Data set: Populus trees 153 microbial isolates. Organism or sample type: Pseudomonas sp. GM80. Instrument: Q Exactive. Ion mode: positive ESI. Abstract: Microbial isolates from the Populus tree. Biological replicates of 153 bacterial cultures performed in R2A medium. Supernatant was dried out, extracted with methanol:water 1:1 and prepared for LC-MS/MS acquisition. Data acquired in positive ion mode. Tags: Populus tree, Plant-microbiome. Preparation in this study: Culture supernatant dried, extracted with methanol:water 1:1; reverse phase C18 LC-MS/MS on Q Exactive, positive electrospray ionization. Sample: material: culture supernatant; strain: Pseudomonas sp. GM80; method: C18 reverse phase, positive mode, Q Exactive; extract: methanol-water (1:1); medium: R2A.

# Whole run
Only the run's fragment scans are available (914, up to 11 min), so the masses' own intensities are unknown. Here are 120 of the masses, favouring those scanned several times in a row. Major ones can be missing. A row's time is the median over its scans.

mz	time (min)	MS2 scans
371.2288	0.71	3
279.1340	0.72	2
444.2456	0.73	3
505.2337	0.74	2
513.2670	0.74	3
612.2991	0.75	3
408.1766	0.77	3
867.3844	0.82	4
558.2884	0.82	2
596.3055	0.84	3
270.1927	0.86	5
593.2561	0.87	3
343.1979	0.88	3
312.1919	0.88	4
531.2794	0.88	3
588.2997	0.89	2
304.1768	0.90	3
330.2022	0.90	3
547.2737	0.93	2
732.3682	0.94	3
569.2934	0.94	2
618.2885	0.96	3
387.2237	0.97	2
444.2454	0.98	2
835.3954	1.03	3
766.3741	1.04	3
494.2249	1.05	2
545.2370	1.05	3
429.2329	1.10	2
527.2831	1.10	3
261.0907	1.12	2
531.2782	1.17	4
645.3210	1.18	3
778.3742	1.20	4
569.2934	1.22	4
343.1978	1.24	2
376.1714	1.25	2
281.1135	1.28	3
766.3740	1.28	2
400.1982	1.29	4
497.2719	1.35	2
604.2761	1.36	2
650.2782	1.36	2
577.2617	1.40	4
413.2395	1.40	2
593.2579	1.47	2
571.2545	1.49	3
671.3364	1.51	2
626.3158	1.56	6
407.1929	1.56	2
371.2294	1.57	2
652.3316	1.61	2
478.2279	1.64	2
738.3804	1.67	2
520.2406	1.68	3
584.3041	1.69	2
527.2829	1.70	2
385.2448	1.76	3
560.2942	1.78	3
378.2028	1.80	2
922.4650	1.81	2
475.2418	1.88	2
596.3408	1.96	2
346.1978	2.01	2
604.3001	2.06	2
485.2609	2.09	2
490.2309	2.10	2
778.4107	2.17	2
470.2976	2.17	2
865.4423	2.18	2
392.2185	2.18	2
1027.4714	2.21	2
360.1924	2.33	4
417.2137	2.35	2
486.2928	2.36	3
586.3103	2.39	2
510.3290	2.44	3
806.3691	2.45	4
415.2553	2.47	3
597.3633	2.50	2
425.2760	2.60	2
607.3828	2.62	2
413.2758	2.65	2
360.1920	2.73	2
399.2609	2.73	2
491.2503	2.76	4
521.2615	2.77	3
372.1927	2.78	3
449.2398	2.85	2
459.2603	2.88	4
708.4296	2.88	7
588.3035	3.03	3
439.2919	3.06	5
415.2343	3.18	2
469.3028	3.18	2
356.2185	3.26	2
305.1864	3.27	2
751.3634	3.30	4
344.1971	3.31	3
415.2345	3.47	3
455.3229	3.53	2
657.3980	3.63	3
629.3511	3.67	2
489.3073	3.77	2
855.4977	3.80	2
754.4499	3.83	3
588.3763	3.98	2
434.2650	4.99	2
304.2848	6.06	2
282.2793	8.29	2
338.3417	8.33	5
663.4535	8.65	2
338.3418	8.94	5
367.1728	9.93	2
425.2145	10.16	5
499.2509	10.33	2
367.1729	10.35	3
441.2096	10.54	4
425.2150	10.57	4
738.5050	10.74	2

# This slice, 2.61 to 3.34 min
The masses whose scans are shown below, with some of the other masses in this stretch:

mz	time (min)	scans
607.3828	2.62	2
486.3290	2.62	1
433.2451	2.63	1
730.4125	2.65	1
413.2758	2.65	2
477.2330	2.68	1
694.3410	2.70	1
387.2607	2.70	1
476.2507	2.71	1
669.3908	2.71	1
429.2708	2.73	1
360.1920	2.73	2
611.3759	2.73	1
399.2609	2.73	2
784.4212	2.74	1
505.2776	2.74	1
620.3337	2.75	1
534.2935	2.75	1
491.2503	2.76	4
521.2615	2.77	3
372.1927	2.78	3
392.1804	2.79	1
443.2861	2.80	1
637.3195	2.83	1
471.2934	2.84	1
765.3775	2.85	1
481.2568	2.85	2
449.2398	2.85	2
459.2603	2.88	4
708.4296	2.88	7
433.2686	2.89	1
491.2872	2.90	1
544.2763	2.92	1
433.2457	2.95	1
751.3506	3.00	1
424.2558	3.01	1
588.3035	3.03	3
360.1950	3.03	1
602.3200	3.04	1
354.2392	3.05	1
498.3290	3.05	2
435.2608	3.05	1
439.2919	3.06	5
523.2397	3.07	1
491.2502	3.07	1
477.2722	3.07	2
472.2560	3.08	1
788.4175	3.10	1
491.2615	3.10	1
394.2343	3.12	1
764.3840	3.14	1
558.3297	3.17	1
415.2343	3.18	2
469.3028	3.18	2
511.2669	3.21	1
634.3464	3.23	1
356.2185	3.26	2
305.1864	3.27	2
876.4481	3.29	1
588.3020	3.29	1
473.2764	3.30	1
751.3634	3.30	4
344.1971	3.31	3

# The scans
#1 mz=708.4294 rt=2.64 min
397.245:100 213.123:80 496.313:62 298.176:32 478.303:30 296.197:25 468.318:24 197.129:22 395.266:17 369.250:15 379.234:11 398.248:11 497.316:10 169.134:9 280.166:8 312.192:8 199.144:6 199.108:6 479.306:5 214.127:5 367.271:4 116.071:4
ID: [M+H]+ of C34H57N7O9; probably CC(C)C(NC(=O)C(NC(=O)C1CCCN1C(=O)C(N)C(C)O)C(C)C)C(=O)NC(C(=O)N1CCCC1C(=O)N1CCCC1C(=O)O)C(C)C or a near isomer. Class: Polypeptides.
Peak formulas, by exact mass:
  116.071 = C5H10NO2+
  169.134 = C9H17N2O+
  197.129 = C10H17N2O2+
  199.108 = C9H15N2O3+
  199.144 = C10H19N2O2+
  213.123 = C10H17N2O3+
  280.166 = C14H22N3O3+
  296.197 = C15H26N3O3+
  298.176 = C14H24N3O4+
  312.192 = C15H26N3O4+
  496.313 = C24H42N5O6+

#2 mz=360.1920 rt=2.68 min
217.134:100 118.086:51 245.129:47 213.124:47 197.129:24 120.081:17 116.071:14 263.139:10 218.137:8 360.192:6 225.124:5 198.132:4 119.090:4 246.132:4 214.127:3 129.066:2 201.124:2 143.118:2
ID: Tentatively Pro-Phe-Pro, O=C(NC(Cc1ccccc1)C(=O)N1CCCC1C(=O)O)C1CCCN1 or a related isomer (C19H25N3O4, [M+H]+). Class: Polypeptides.
Peak formulas, by exact mass:
  116.071 = C5H10NO2+
  118.086 = C5H12NO2+
  197.129 = C10H17N2O2+
  213.124 = C10H17N2O3+
  217.134 = C13H17N2O+
  225.124 = C11H17N2O3+
  245.129 = C14H17N2O2+
  263.139 = C14H19N2O3+
  360.192 = C19H26N3O4+ (precursor)
Chance of each structure for C19H25N3O4 [M+H]+:
  Pro-Phe-Pro, O=C(NC(Cc1ccccc1)C(=O)N1CCCC1C(=O)O)C1CCCN1, p=0.28
  Phe-Pro-Pro, NC(Cc1ccccc1)C(=O)N1CCCC1C(=O)N1CCCC1C(=O)O, p=0.22
  not listed, p=0.50

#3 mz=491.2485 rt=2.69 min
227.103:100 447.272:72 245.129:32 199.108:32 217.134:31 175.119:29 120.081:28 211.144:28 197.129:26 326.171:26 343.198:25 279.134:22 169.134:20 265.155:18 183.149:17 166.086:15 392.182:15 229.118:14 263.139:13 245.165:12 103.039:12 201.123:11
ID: C24H35N4O7+; most likely C24H34N4O7 as [M+H]+. No structure assigned.
Peak formulas, by exact mass:
  103.039 = C4H7O3+
  166.086 = C9H12NO2+
  169.134 = C9H17N2O+
  175.119 = C6H15N4O2+
  183.149 = C10H19N2O+
  197.129 = C10H17N2O2+
  199.108 = C9H15N2O3+
  201.123 = C9H17N2O3+
  211.144 = C11H19N2O2+
  217.134 = C13H17N2O+
  227.103 = C10H15N2O4+
  229.118 = C10H17N2O4+
  245.129 = C14H17N2O2+
  245.165 = C15H21N2O+
  263.139 = C14H19N2O3+
  265.155 = C14H21N2O3+
  279.134 = C14H19N2O4+
  326.171 = C15H24N3O5+
  343.198 = C15H27N4O5+
  392.182 = C19H26N3O6+

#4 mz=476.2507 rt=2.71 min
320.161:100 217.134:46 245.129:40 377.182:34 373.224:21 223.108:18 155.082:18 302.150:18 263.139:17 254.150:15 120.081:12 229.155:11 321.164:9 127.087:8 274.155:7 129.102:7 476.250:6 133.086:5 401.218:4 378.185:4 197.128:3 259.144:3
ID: C23H34N5O6+; most likely C23H33N5O6 as [M+H]+. No structure assigned. Class: Polypeptides.
Peak formulas, by exact mass:
  127.087 = C6H11N2O+
  155.082 = C7H11N2O2+
  217.134 = C13H17N2O+
  223.108 = C11H15N2O3+
  229.155 = C11H21N2O3+
  245.129 = C14H17N2O2+
  254.150 = C12H20N3O3+
  263.139 = C14H19N2O3+
  274.155 = C15H20N3O2+
  302.150 = C16H20N3O3+
  320.161 = C16H22N3O4+
  373.224 = C20H29N4O3+
  377.182 = C18H25N4O5+
  401.218 = C21H29N4O4+
  476.250 = C23H34N5O6+ (precursor)
Chance of each structure for C23H33N5O6 [M+H]+:
  CC(C)C(N)C(=O)NCC(=O)N1CCCC1C(=O)NC(Cc1ccccc1)C(=O)NCC(=O)O (in silico), p=0.24
  not listed, p=0.76

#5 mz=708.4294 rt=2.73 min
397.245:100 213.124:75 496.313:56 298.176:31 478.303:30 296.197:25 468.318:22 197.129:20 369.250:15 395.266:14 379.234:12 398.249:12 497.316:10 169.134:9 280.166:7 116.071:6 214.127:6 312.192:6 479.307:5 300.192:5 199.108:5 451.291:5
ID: [M+H]+ of C34H57N7O9; probably CC(C)C(NC(=O)C(NC(=O)C1CCCN1C(=O)C(N)C(C)O)C(C)C)C(=O)NC(C(=O)N1CCCC1C(=O)N1CCCC1C(=O)O)C(C)C or a near isomer. Class: Polypeptides.
Peak formulas, by exact mass:
  116.071 = C5H10NO2+
  169.134 = C9H17N2O+
  197.129 = C10H17N2O2+
  199.108 = C9H15N2O3+
  213.124 = C10H17N2O3+
  280.166 = C14H22N3O3+
  296.197 = C15H26N3O3+
  298.176 = C14H24N3O4+
  300.192 = C14H26N3O4+
  312.192 = C15H26N3O4+
  496.313 = C24H42N5O6+

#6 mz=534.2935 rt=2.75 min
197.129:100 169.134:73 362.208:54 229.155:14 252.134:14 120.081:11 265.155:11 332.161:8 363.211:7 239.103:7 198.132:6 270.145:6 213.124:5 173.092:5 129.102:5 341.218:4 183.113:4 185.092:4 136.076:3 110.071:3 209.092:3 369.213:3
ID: C26H40N5O7+; most likely C26H39N5O7 as [M+H]+. No structure assigned. Class: Polypeptides.
Peak formulas, by exact mass:
  169.134 = C9H17N2O+
  173.092 = C7H13N2O3+
  183.113 = C9H15N2O2+
  197.129 = C10H17N2O2+
  213.124 = C10H17N2O3+
  229.155 = C11H21N2O3+
  239.103 = C11H15N2O4+
  252.134 = C12H18N3O3+
  265.155 = C14H21N2O3+
  270.145 = C12H20N3O4+
  332.161 = C17H22N3O4+
  341.218 = C16H29N4O4+
  362.208 = C19H28N3O4+

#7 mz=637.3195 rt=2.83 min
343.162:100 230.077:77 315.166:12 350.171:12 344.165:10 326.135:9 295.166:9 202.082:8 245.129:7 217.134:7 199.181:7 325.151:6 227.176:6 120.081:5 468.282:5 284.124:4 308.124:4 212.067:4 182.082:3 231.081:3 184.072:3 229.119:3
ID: C29H45N6O10+; most likely C29H44N6O10 as [M+H]+. No structure assigned.
Peak formulas, by exact mass:
  199.181 = C11H23N2O+
  202.082 = C7H12N3O4+
  217.134 = C13H17N2O+
  227.176 = C12H23N2O2+
  230.077 = C8H12N3O5+
  245.129 = C14H17N2O2+
  295.166 = C15H23N2O4+
  326.135 = C14H20N3O6+
  350.171 = C17H24N3O5+

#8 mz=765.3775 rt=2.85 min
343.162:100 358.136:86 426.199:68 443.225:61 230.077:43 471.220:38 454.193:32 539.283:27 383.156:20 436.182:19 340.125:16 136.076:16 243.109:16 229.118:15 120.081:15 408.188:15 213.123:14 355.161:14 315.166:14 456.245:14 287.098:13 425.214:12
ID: Fragments with one fitting formula: 136.076 C8H10NO+.

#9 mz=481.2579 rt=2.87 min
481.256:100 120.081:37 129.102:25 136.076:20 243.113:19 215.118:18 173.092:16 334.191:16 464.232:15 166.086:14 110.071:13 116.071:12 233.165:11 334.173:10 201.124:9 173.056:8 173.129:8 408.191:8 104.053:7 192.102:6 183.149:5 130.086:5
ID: Ion formula probably C25H33N6O4+. A better scan would help confirm this.
Peak formulas, by exact mass:
  110.071 = C5H8N3+
  116.071 = C5H10NO2+
  130.086 = C6H12NO2+
  136.076 = C8H10NO+
  166.086 = C9H12NO2+
  173.056 = C6H9N2O4+
  173.092 = C7H13N2O3+
  173.129 = C8H17N2O2+
  183.149 = C10H19N2O+
  192.102 = C11H14NO2+
  201.124 = C9H17N2O3+
  215.118 = C13H15N2O+
  233.165 = C14H21N2O+
  243.113 = C14H15N2O2+
  334.191 = C21H24N3O+
  408.191 = C23H26N3O4+
  481.256 = C25H33N6O4+ (precursor)

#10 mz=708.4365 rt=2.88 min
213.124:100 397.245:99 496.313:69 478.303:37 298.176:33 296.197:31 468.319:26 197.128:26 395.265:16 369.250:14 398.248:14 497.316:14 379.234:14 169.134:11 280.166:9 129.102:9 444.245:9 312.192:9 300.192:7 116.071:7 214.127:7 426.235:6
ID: Fragments with one fitting formula: 169.134 C9H17N2O+, 116.071 C5H10NO2+.

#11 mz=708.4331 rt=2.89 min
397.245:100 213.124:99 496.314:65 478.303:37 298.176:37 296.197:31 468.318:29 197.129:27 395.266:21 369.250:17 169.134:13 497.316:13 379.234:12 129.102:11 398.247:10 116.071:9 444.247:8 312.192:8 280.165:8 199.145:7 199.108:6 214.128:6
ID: [M+H]+ of C34H57N7O9; probably CC(C)C(NC(=O)C(NC(=O)C1CCCN1C(=O)C(N)C(C)O)C(C)C)C(=O)NC(C(=O)N1CCCC1C(=O)N1CCCC1C(=O)O)C(C)C or a near isomer. Class: Polypeptides.
Peak formulas, by exact mass:
  116.071 = C5H10NO2+
  169.134 = C9H17N2O+
  197.129 = C10H17N2O2+
  199.108 = C9H15N2O3+
  199.145 = C10H19N2O2+
  213.124 = C10H17N2O3+
  280.165 = C14H22N3O3+
  296.197 = C15H26N3O3+
  298.176 = C14H24N3O4+
  312.192 = C15H26N3O4+
  369.250 = C18H33N4O4+
  444.247 = C19H34N5O7+
  496.314 = C24H42N5O6+

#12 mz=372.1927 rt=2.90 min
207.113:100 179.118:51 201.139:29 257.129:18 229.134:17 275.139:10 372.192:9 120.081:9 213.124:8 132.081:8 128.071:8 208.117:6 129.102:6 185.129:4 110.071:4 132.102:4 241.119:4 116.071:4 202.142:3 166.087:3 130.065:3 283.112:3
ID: C20H26N3O4+; most likely C20H25N3O4 as [M+H]+. No structure assigned. Class: Carboxylic acids and derivatives. A better scan would help confirm this.
Peak formulas, by exact mass:
  128.071 = C6H10NO2+
  132.081 = C9H10N+
  179.118 = C10H15N2O+
  185.129 = C9H17N2O2+
  201.139 = C13H17N2+
  207.113 = C11H15N2O2+
  213.124 = C10H17N2O3+
  229.134 = C14H17N2O+
  257.129 = C15H17N2O2+
  275.139 = C15H19N2O3+
  372.192 = C20H26N3O4+ (precursor)

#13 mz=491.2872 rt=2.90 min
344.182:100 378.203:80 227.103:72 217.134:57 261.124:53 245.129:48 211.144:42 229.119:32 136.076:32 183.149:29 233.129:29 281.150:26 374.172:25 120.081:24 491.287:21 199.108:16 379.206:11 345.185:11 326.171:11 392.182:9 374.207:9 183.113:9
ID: C25H39N4O6+; most likely C25H38N4O6 as [M+H]+. No structure assigned.
Peak formulas, by exact mass:
  136.076 = C8H10NO+
  183.113 = C9H15N2O2+
  183.149 = C10H19N2O+
  199.108 = C9H15N2O3+
  211.144 = C11H19N2O2+
  217.134 = C13H17N2O+
  227.103 = C10H15N2O4+
  229.119 = C10H17N2O4+
  233.129 = C13H17N2O2+
  245.129 = C14H17N2O2+
  261.124 = C14H17N2O3+
  281.150 = C14H21N2O4+
  326.171 = C15H24N3O5+
  344.182 = C15H26N3O6+
  374.172 = C19H24N3O5+
  374.207 = C20H28N3O4+
  378.203 = C19H28N3O5+
  392.182 = C19H26N3O6+
  491.287 = C25H39N4O6+ (precursor)

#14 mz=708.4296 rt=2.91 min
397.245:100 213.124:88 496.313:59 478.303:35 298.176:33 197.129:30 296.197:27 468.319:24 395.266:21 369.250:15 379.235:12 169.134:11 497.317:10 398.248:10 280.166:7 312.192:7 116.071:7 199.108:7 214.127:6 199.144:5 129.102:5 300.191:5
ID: [M+H]+ of C34H57N7O9; probably CC(C)C(NC(=O)C(NC(=O)C1CCCN1C(=O)C(N)C(C)O)C(C)C)C(=O)NC(C(=O)N1CCCC1C(=O)N1CCCC1C(=O)O)C(C)C or a near isomer. Class: Polypeptides.
Peak formulas, by exact mass:
  116.071 = C5H10NO2+
  169.134 = C9H17N2O+
  197.129 = C10H17N2O2+
  199.108 = C9H15N2O3+
  199.144 = C10H19N2O2+
  213.124 = C10H17N2O3+
  280.166 = C14H22N3O3+
  296.197 = C15H26N3O3+
  298.176 = C14H24N3O4+
  300.191 = C14H26N3O4+
  312.192 = C15H26N3O4+
  379.235 = C19H31N4O4+
  395.266 = C20H35N4O4+
  496.313 = C24H42N5O6+

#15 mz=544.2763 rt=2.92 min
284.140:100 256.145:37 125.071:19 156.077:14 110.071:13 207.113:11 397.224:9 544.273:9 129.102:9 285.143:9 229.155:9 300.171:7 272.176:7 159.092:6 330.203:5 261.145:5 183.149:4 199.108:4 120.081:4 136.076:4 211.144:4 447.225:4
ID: C27H38N5O7+; most likely C27H37N5O7 as [M+H]+. No structure assigned. Class: Polypeptides.
Peak formulas, by exact mass:
  110.071 = C5H8N3+
  125.071 = C6H9N2O+
  136.076 = C8H10NO+
  156.077 = C6H10N3O2+
  159.092 = C10H11N2+
  183.149 = C10H19N2O+
  199.108 = C9H15N2O3+
  207.113 = C11H15N2O2+
  211.144 = C11H19N2O2+
  229.155 = C11H21N2O3+
  256.145 = C15H18N3O+
  261.145 = C11H21N2O5+
  272.176 = C16H22N3O+
  284.140 = C16H18N3O2+
  300.171 = C17H22N3O2+
  330.203 = C15H28N3O5+
  544.273 = C27H38N5O7+ (precursor)

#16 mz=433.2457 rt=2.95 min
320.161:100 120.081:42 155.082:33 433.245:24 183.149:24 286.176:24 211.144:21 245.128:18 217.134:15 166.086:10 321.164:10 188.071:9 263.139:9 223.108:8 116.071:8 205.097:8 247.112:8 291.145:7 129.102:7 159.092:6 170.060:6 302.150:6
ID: Ion formula probably C22H33N4O5+. The call may need more than this one scan.
Peak formulas, by exact mass:
  116.071 = C5H10NO2+
  155.082 = C7H11N2O2+
  159.092 = C10H11N2+
  166.086 = C9H12NO2+
  170.060 = C11H8NO+
  183.149 = C10H19N2O+
  188.071 = C11H10NO2+
  205.097 = C11H13N2O2+
  211.144 = C11H19N2O2+
  217.134 = C13H17N2O+
  223.108 = C11H15N2O3+
  245.128 = C14H17N2O2+
  263.139 = C14H19N2O3+
  286.176 = C13H24N3O4+
  291.145 = C14H19N4O3+
  302.150 = C16H20N3O3+
  320.161 = C16H22N3O4+
  433.245 = C22H33N4O5+ (precursor)
Chance of each structure for C22H32N4O5 [M+H]+:
  CC(NC(=O)C(NC(=O)C(N)Cc1ccccc1)C(C)C)C(=O)N1CCCC1C(=O)O, p=0.17
  not listed, p=0.83

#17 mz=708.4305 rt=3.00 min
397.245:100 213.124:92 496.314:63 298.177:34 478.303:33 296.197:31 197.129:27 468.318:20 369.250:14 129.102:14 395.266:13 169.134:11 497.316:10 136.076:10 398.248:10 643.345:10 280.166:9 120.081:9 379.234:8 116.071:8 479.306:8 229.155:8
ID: [M+H]+ of C34H57N7O9; probably CC(C)C(NC(=O)C(NC(=O)C1CCCN1C(=O)C(N)C(C)O)C(C)C)C(=O)NC(C(=O)N1CCCC1C(=O)N1CCCC1C(=O)O)C(C)C or a near isomer. Class: Polypeptides.
Peak formulas, by exact mass:
  116.071 = C5H10NO2+
  136.076 = C8H10NO+
  169.134 = C9H17N2O+
  197.129 = C10H17N2O2+
  213.124 = C10H17N2O3+
  229.155 = C11H21N2O3+
  280.166 = C14H22N3O3+
  296.197 = C15H26N3O3+
  395.266 = C20H35N4O4+
  496.314 = C24H42N5O6+

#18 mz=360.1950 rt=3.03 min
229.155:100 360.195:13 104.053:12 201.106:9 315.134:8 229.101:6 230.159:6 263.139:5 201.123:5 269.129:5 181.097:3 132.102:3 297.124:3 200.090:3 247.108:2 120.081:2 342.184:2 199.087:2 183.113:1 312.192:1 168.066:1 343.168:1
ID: Tentatively Met-Pro-Ile, CCC(C)C(NC(=O)C1CCCN1C(=O)C(N)CCSC)C(=O)O or a related isomer (C16H29N3O4S, [M+H]+).
Peak formulas, by exact mass:
  104.053 = C4H10NS+
  201.106 = C9H17N2OS+
  201.123 = C9H17N2O3+
  229.101 = C10H17N2O2S+
  229.155 = C11H21N2O3+
  263.139 = C14H19N2O3+
  360.195 = C16H30N3O4S+ (precursor)

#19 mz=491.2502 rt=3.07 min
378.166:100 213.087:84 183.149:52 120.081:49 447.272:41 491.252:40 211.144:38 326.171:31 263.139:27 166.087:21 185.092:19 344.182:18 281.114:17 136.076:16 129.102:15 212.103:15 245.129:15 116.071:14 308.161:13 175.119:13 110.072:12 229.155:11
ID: C24H35N4O7+; most likely C24H34N4O7 as [M+H]+. No structure assigned. A better scan would help confirm this.
Peak formulas, by exact mass:
  110.072 = C5H8N3+
  116.071 = C5H10NO2+
  136.076 = C8H10NO+
  166.087 = C9H12NO2+
  175.119 = C6H15N4O2+
  183.149 = C10H19N2O+
  185.092 = C8H13N2O3+
  211.144 = C11H19N2O2+
  212.103 = C9H14N3O3+
  213.087 = C9H13N2O4+
  229.155 = C11H21N2O3+
  245.129 = C14H17N2O2+
  263.139 = C14H19N2O3+
  281.114 = C13H17N2O5+
  308.161 = C15H22N3O4+
  326.171 = C15H24N3O5+
  344.182 = C15H26N3O6+
  378.166 = C18H24N3O6+
  491.252 = C24H35N4O7+ (precursor)

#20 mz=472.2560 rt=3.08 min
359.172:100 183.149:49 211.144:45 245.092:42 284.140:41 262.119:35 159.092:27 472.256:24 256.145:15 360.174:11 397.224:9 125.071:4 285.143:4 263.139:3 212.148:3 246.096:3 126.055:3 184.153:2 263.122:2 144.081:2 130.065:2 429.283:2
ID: C24H34N5O5+; most likely C24H33N5O5 as [M+H]+. No structure assigned. Class: Polypeptides.
Peak formulas, by exact mass:
  159.092 = C10H11N2+
  183.149 = C10H19N2O+
  211.144 = C11H19N2O2+
  245.092 = C13H13N2O3+
  256.145 = C15H18N3O+
  262.119 = C13H16N3O3+
  284.140 = C16H18N3O2+
  359.172 = C18H23N4O4+
  397.224 = C22H29N4O3+
  472.256 = C24H34N5O5+ (precursor)
Chance of each structure for C24H33N5O5 [M+H]+:
  CC(C)CC(N)C(=O)N1CCCC1C(=O)NC(Cc1c[nH]c2ccccc12)C(=O)NCC(=O)O (in silico), p=0.05
  CCC(C)C(N)C(=O)N1CCCC1C(=O)NC(Cc1c[nH]c2ccccc12)C(=O)NCC(=O)O (in silico), p=0.05
  not listed, p=0.90

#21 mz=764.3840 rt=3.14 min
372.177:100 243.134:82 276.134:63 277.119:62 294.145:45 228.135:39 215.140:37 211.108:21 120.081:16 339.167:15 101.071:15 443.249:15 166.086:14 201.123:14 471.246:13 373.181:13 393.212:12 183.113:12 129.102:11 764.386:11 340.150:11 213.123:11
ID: Ion formula probably C35H54N7O12+.
Peak formulas, by exact mass:
  101.071 = C4H9N2O+
  166.086 = C9H12NO2+
  183.113 = C9H15N2O2+
  201.123 = C9H17N2O3+
  211.108 = C10H15N2O3+
  213.123 = C10H17N2O3+
  215.140 = C10H19N2O3+
  228.135 = C10H18N3O3+
  243.134 = C11H19N2O4+
  276.134 = C14H18N3O3+
  294.145 = C14H20N3O4+
  340.150 = C15H22N3O6+
  393.212 = C18H33O9+
  764.386 = C35H54N7O12+ (precursor)

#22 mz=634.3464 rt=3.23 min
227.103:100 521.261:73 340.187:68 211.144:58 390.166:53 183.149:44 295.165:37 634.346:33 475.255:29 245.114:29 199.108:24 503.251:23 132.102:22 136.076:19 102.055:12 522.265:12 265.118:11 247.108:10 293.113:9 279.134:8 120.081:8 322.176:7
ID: Tentatively CCC(C)C(NC(=O)C(Cc1ccc(O)cc1)NC(=O)C(CC(C)C)NC(=O)C1CCCN1C(=O)C(N)CCC(=O)O)C(=O)O or a related isomer (C31H47N5O9, [M+H]+). Class: Polypeptides.
Peak formulas, by exact mass:
  102.055 = C4H8NO2+
  132.102 = C6H14NO2+
  136.076 = C8H10NO+
  183.149 = C10H19N2O+
  199.108 = C9H15N2O3+
  211.144 = C11H19N2O2+
  227.103 = C10H15N2O4+
  245.114 = C10H17N2O5+
  247.108 = C13H15N2O3+
  265.118 = C13H17N2O4+
  279.134 = C14H19N2O4+
  293.113 = C14H17N2O5+
  295.165 = C15H23N2O4+
  322.176 = C16H24N3O4+
  340.187 = C16H26N3O5+
  390.166 = C19H24N3O6+
  475.255 = C24H35N4O6+
  503.251 = C25H35N4O7+
  521.261 = C25H37N4O8+
  634.346 = C31H48N5O9+ (precursor)

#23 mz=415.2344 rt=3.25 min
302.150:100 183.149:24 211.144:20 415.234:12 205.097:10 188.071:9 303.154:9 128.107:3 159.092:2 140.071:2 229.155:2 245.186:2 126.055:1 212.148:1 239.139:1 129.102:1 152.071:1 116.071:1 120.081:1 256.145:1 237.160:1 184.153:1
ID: C22H31N4O4+; most likely C22H30N4O4 as [M+H]+. No structure assigned. Class: Carboxylic acids and derivatives.
Peak formulas, by exact mass:
  183.149 = C10H19N2O+
  188.071 = C11H10NO2+
  205.097 = C11H13N2O2+
  211.144 = C11H19N2O2+
  302.150 = C16H20N3O3+
  415.234 = C22H31N4O4+ (precursor)
Chance of each structure for C22H30N4O4 [M+H]+:
  CC(C)CC(N)C(=O)N1CCCC1C(=O)NC(Cc1c[nH]c2ccccc12)C(=O)O, p=0.11
  CCC(C)C(N)C(=O)N1CCCC1C(=O)NC(Cc1c[nH]c2ccccc12)C(=O)O, p=0.06
  not listed, p=0.83

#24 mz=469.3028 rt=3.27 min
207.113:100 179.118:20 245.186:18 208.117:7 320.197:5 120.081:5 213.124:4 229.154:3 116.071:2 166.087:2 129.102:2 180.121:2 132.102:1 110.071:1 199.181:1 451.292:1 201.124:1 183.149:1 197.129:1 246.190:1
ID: Ion formula probably C23H41N4O6+. Another ion of the same compound would help confirm this.
Peak formulas, by exact mass:
  179.118 = C10H15N2O+
  207.113 = C11H15N2O2+
  213.124 = C10H17N2O3+
  245.186 = C12H25N2O3+
  320.197 = C17H26N3O3+

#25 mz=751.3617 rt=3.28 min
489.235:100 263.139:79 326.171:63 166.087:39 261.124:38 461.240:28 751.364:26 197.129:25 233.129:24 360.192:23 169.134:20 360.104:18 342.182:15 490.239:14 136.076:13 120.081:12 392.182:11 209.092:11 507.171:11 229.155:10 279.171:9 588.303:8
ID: Fragments with one fitting formula: 169.134 C9H17N2O+, 136.076 C8H10NO+. Formula candidates: C32H55N4O16+, score 0.18.

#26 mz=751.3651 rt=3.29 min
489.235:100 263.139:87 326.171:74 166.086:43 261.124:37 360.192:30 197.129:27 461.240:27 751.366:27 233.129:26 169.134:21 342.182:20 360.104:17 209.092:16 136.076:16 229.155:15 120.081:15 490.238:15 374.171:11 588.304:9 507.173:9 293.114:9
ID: [M+H]+ of C38H50N6O10; probably CC(C)C(NC(=O)C1CCCN1C(=O)C(N)Cc1ccc(O)cc1)C(=O)NC(CCC(=O)O)C(=O)N1CCCC1C(=O)NC(Cc1ccccc1)C(=O)O or a near isomer. Class: Carboxylic acids and derivatives. A better scan would help confirm this.
Peak formulas, by exact mass:
  136.076 = C8H10NO+
  166.086 = C9H12NO2+
  169.134 = C9H17N2O+
  197.129 = C10H17N2O2+
  209.092 = C10H13N2O3+
  229.155 = C11H21N2O3+
  233.129 = C13H17N2O2+
  261.124 = C14H17N2O3+
  263.139 = C14H19N2O3+
  326.171 = C15H24N3O5+
  342.182 = C19H24N3O3+
  360.104 = C13H18N3O9+
  360.192 = C19H26N3O4+
  374.171 = C19H24N3O5+
  489.235 = C24H33N4O7+
  507.173 = C22H27N4O10+
  588.304 = C29H42N5O8+
  751.366 = C38H51N6O10+ (precursor)

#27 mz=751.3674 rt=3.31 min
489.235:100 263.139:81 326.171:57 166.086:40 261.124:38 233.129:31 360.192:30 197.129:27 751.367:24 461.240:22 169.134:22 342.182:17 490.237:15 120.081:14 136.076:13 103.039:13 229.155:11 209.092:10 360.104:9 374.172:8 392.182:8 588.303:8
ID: [M+H]+ of C38H50N6O10; probably CC(C)C(NC(=O)C1CCCN1C(=O)C(N)Cc1ccc(O)cc1)C(=O)NC(CCC(=O)O)C(=O)N1CCCC1C(=O)NC(Cc1ccccc1)C(=O)O or a near isomer. Class: Carboxylic acids and derivatives.
Peak formulas, by exact mass:
  103.039 = C4H7O3+
  136.076 = C8H10NO+
  166.086 = C9H12NO2+
  169.134 = C9H17N2O+
  197.129 = C10H17N2O2+
  209.092 = C10H13N2O3+
  229.155 = C11H21N2O3+
  233.129 = C13H17N2O2+
  261.124 = C14H17N2O3+
  263.139 = C14H19N2O3+
  326.171 = C15H24N3O5+
  342.182 = C19H24N3O3+
  360.104 = C13H18N3O9+
  360.192 = C19H26N3O4+
  374.172 = C19H24N3O5+
  392.182 = C19H26N3O6+
  489.235 = C24H33N4O7+
  588.303 = C29H42N5O8+
  751.367 = C38H51N6O10+ (precursor)

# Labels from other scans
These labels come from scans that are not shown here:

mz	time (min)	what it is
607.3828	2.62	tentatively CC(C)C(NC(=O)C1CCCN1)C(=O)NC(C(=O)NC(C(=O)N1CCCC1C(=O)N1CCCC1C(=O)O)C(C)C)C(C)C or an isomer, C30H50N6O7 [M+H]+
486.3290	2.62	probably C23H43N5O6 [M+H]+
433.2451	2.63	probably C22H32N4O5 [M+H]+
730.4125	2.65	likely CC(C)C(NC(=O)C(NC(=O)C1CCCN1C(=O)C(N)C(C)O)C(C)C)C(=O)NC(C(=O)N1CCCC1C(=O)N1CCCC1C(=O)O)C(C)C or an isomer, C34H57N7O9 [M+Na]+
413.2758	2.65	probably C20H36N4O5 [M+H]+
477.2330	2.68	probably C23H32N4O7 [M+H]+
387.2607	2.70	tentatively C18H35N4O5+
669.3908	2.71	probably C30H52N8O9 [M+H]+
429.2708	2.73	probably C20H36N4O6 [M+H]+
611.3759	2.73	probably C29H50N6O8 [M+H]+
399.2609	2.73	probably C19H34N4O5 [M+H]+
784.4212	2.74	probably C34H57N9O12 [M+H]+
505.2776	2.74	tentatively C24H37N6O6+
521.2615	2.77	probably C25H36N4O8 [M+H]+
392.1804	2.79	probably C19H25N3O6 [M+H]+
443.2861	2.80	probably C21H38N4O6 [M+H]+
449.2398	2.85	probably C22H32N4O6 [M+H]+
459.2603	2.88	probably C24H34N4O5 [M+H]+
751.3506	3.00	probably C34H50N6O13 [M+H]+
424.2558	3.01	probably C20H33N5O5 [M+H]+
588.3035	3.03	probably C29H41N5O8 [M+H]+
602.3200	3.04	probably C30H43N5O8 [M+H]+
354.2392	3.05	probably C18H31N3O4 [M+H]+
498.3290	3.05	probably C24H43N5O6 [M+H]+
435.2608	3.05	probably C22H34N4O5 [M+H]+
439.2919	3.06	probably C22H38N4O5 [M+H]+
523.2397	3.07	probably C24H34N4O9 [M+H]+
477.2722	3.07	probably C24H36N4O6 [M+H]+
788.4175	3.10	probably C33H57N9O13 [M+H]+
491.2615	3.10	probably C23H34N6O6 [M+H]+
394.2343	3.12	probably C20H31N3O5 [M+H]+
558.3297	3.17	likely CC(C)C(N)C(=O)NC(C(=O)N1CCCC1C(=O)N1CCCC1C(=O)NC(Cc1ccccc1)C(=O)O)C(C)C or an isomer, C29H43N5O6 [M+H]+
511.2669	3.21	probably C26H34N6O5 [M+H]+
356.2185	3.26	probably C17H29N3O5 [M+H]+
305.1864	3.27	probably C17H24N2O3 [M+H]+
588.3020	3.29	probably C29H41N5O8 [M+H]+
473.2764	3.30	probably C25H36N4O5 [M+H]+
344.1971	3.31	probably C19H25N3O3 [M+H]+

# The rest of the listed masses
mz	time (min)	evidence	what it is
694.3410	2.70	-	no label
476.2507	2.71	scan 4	probably C23H33N5O6 [M+H]+
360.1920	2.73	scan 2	tentatively Pro-Phe-Pro or an isomer, C19H25N3O4 [M+H]+
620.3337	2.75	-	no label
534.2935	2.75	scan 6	probably C26H39N5O7 [M+H]+
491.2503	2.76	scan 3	probably C24H34N4O7 [M+H]+
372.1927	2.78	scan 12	probably C20H25N3O4 [M+H]+
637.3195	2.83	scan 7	probably C29H44N6O10 [M+H]+
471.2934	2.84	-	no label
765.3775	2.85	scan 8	no label
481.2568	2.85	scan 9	tentatively C25H33N6O4+
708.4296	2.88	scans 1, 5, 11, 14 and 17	likely CC(C)C(NC(=O)C(NC(=O)C1CCCN1C(=O)C(N)C(C)O)C(C)C)C(=O)NC(C(=O)N1CCCC1C(=O)N1CCCC1C(=O)O)C(C)C or an isomer, C34H57N7O9 [M+H]+
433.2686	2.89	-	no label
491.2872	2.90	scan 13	probably C25H38N4O6 [M+H]+
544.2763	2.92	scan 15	probably C27H37N5O7 [M+H]+
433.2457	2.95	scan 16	tentatively C22H33N4O5+
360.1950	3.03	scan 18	tentatively Met-Pro-Ile or an isomer, C16H29N3O4S [M+H]+
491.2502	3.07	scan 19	probably C24H34N4O7 [M+H]+
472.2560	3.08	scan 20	probably C24H33N5O5 [M+H]+
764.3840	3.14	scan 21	tentatively C35H54N7O12+
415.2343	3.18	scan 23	probably C22H30N4O4 [M+H]+
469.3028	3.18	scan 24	tentatively C23H41N4O6+
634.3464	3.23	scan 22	tentatively CCC(C)C(NC(=O)C(Cc1ccc(O)cc1)NC(=O)C(CC(C)C)NC(=O)C1CCCN1C(=O)C(N)CCC(=O)O)C(=O)O or an isomer, C31H47N5O9 [M+H]+
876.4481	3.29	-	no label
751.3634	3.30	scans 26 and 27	likely CC(C)C(NC(=O)C1CCCN1C(=O)C(N)Cc1ccc(O)cc1)C(=O)NC(CCC(=O)O)C(=O)N1CCCC1C(=O)NC(Cc1ccccc1)C(=O)O or an isomer, C38H50N6O10 [M+H]+